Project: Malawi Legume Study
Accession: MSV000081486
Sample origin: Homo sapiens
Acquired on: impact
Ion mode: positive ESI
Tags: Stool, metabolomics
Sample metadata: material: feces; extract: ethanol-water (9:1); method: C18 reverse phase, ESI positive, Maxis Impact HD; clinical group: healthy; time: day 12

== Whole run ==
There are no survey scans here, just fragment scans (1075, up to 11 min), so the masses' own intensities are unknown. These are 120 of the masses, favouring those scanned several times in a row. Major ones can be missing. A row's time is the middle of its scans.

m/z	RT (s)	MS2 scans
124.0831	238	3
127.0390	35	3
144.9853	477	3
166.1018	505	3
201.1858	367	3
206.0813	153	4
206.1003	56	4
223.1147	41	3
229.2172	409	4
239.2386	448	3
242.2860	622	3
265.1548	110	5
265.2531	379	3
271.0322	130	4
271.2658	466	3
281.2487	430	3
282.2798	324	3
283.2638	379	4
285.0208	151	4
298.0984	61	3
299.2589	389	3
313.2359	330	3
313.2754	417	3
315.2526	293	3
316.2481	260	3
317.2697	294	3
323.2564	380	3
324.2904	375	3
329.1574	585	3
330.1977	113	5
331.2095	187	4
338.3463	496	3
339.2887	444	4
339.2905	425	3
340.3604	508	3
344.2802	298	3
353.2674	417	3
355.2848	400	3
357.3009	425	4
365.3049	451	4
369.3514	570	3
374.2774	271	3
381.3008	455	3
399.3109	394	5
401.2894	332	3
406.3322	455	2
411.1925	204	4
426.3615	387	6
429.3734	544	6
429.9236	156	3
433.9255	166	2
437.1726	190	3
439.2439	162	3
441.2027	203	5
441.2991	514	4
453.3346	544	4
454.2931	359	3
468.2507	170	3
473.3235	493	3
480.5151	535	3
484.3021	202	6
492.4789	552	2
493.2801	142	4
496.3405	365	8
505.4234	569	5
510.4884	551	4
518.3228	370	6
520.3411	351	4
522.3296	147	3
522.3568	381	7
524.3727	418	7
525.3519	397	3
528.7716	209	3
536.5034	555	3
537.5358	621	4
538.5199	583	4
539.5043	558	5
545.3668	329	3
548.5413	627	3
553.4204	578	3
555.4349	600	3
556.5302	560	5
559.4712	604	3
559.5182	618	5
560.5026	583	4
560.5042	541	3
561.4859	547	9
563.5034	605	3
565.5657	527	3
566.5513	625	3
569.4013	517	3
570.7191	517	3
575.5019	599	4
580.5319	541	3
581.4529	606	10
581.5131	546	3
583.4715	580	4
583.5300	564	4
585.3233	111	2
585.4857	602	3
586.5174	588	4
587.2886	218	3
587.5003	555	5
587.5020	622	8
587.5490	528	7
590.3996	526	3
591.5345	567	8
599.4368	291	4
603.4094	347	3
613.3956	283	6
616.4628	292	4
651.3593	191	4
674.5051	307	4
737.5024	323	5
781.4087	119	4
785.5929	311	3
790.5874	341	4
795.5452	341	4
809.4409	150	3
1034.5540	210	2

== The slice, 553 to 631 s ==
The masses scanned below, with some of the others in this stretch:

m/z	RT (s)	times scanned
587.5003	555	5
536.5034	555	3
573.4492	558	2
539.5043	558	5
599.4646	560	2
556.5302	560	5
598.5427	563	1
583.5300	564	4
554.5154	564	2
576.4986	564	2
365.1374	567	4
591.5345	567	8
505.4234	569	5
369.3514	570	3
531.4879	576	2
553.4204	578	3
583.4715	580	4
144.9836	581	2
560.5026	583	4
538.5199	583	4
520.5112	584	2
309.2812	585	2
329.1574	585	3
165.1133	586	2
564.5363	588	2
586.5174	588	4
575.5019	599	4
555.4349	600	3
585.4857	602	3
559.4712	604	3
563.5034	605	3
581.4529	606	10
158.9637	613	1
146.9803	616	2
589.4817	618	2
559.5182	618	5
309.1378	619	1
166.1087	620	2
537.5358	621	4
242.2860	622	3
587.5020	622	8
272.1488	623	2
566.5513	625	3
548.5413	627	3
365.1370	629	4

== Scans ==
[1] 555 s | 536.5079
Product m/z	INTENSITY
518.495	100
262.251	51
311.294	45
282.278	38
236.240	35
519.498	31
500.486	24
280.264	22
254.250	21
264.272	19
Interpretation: Tentative composition C34H66NO3+. A better scan would help confirm this.

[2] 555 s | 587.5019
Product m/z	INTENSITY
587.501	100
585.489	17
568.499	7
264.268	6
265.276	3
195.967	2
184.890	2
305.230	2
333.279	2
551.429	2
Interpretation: Tentative composition C36H68NaO4+. A better scan would help confirm this.

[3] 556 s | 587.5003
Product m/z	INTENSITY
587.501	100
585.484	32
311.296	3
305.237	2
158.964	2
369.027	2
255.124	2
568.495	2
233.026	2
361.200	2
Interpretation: Tentative composition C36H68NaO4+. A better scan would help confirm this.

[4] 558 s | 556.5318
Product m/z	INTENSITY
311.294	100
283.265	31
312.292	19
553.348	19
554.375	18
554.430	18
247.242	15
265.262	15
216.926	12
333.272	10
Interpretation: Tentative composition C34H70NO4+. Estimated probability 0.67. Likely class: Fatty Acyls.
Peaks:
  247.242 = C18H31+
  283.265 = C18H35O2+
  311.294 = C20H39O2+
  312.292 = C19H38NO2+
Chance of each structure for C34H66O4 [M+NH4]+:
  FAHFA 34:0, CCCCCCCCCCCCCCCC(=O)OC(CCCCCCCCC)CCCCCCCC(=O)O, p=0.15
  Hexadecanoyl-7-hydroxyoctadecanoate ester, CCCCCCCCCCCCCCCC(=O)OC(CCCCCCCCCCC)CCCCCC(=O)O, p=0.05
  Hexadecanoyl-5-hydroxyoctadecanoate ester, CCCCCCCCCCCCCCCC(=O)OC(CCCCCCCCCCCCC)CCCC(=O)O, p=0.03
  not listed, p=0.77

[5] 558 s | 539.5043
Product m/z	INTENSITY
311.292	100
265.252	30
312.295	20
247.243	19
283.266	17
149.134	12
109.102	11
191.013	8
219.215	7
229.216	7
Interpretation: Composition C34H67O4+; not identified further. A better scan would help confirm this.

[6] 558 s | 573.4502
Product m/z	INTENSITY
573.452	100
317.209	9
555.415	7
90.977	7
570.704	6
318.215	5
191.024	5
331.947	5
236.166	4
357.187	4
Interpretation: Tentative composition C36H61O5+. A better scan would help confirm this.

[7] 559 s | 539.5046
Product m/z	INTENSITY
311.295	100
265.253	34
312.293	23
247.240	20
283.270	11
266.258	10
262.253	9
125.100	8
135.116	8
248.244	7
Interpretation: Composition C34H67O4+; not identified further. A better scan would help confirm this. Estimated probability 0.96.
Peaks:
  135.116 = C10H15+
  265.253 = C18H33O+
  311.295 = C20H39O2+

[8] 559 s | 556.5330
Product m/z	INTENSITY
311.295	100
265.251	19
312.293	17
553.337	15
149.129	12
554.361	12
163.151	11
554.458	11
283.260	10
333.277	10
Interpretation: Composition C34H70NO4+; not identified further. A better scan would help confirm this.

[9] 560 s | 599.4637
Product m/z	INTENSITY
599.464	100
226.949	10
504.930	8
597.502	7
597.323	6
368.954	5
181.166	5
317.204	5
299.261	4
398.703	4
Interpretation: Tentative composition C36H64NaO5+. This ion alone may not settle the call.

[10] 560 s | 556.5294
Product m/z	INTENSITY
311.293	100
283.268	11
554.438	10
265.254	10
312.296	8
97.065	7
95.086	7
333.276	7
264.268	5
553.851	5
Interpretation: Tentative composition C34H70NO4+. Estimated probability 0.64.
Peaks:
  95.086 = C7H11+
  97.065 = C6H9O+
  264.268 = C18H34N+
  265.254 = C18H33O+
  311.293 = C20H39O2+
Chance of each structure for C34H66O4 [M+NH4]+:
  ditetradecan-7-yl hexanedioate, CCCCCCCC(CCCCCC)OC(=O)CCCCC(=O)OC(CCCCCC)CCCCCCC, p=0.08
  10-O-tridecan-7-yl 1-O-undecan-6-yl decanedioate, CCCCCCC(CCCCCC)OC(=O)CCCCCCCCC(=O)OC(CCCCC)CCCCC, p=0.04
  not listed, p=0.88

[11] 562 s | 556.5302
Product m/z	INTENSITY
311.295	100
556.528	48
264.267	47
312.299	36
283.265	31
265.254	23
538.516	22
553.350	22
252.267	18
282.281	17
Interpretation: Tentative composition C34H70NO4+.

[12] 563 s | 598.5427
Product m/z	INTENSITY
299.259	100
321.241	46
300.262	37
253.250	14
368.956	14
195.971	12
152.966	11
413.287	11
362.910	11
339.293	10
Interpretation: Likely formula C36H68O5 ([M+NH4]+, ion C36H72NO5+). Estimated probability 0.79. Likely class: Glycerolipids.
Peaks:
  299.259 = C18H35O3+
  321.241 = C20H33O3+

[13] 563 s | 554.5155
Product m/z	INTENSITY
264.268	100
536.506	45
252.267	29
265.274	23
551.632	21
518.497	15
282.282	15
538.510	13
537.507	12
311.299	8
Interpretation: Likely formula C34H67NO4 ([M+H]+, ion C34H68NO4+). A better scan would help confirm this. Estimated probability 0.80.
Peaks:
  264.268 = C18H34N+
  518.497 = C34H64NO2+ loss of 2 H2O
  536.506 = C34H66NO3+ loss of H2O

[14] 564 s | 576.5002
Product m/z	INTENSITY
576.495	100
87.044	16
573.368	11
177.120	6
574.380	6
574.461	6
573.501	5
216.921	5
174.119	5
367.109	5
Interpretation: Appears at about the same time as scan 13, and the two masses fit one molecule, C34H67NO4, as [M+H]+ there and [M+Na]+ here. The ion is then C34H67NNaO4+.

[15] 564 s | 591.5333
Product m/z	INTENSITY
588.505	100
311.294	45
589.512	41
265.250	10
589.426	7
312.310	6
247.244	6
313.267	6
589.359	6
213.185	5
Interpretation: Tentative composition C38H71O4+. A better scan would help confirm this. Some main peaks are unassigned, so the spectrum may be mixed.

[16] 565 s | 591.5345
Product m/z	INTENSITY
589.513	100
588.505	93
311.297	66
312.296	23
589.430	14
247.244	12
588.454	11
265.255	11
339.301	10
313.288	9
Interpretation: Tentative composition C38H71O4+. A better scan would help confirm this.

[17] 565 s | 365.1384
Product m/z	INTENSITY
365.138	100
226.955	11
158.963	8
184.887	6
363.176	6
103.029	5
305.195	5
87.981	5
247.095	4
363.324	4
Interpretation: Tentative composition C20H22NaO5+. A better scan would help confirm this.

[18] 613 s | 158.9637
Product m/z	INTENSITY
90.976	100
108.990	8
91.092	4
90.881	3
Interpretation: Reads as salt cluster ion. Estimated probability 0.65.

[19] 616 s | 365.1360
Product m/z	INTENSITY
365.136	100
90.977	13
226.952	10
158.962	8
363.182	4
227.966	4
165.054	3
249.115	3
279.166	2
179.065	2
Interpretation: No confident match or formula.

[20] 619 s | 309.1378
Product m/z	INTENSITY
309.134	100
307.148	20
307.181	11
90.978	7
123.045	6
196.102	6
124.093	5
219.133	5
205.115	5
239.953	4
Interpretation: By mass alone: 123.045 C7H7O2+.

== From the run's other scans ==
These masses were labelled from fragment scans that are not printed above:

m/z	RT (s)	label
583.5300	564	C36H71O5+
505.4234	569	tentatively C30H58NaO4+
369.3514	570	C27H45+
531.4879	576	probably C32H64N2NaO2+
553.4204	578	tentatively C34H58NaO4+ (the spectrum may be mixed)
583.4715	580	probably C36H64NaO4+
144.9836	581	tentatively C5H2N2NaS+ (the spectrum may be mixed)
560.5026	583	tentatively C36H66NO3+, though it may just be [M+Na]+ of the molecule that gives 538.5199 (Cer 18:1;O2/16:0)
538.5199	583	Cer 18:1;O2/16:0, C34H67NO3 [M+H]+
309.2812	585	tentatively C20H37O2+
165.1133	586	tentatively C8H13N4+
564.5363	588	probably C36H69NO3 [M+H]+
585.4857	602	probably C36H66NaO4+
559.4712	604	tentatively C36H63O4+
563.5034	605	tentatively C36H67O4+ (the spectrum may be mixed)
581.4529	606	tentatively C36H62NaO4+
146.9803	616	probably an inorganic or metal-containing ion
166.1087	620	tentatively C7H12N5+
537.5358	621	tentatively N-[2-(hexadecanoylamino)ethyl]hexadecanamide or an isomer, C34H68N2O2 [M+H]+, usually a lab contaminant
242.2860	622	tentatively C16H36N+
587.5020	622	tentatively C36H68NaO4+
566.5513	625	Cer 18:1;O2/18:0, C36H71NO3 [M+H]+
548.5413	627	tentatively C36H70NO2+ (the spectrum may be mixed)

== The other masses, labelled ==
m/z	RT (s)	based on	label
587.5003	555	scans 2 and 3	tentatively C36H68NaO4+
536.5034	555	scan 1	tentatively C34H66NO3+
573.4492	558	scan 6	tentatively C36H61O5+
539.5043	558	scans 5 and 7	probably C34H67O4+
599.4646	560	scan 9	tentatively C36H64NaO5+
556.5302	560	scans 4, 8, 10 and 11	tentatively C34H70NO4+
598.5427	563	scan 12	probably C36H68O5 [M+NH4]+
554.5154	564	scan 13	probably C34H67NO4 [M+H]+
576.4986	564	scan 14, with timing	probably [M+Na]+ of the molecule that gives 554.5154 (C34H67NO4)
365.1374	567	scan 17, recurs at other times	tentatively C20H22NaO5+ (perhaps background, or a peak's tail)
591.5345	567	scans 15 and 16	tentatively C38H71O4+ (the spectrum may be mixed)
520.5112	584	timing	probably [M+H-H2O]+ of the molecule that gives 538.5199 (Cer 18:1;O2/16:0)
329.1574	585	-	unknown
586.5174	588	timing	probably [M+Na]+ of the molecule that gives 564.5363 (C36H69NO3)
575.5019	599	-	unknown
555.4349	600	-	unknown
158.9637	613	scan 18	probably a salt cluster ion
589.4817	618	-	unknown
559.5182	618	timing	probably [M+Na]+ of the molecule that gives 537.5358 (tentatively N-[2-(hexadecanoylamino)ethyl]hexadecanamide or an isomer), usually a lab contaminant
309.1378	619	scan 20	unknown
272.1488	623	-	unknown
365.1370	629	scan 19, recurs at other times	unknown (perhaps background, or a peak's tail)

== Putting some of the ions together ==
- At 564 s, 2 masses probably come from one molecule, C34H67NO4: 554.5154 [M+H]+ and 576.4986 [M+Na]+.
- At 583 s, 2 masses probably come from one molecule, Cer 18:1;O2/16:0 (C34H67NO3): 538.5199 [M+H]+ and 520.5112 [M+H-H2O]+.
- At 588 s, 2 masses probably come from one molecule, C36H69NO3: 564.5363 [M+H]+ and 586.5174 [M+Na]+.
- At 621 s, 2 masses probably come from one molecule, tentatively N-[2-(hexadecanoylamino)ethyl]hexadecanamide or an isomer (C34H68N2O2), usually a lab contaminant: 537.5358 [M+H]+ and 559.5182 [M+Na]+.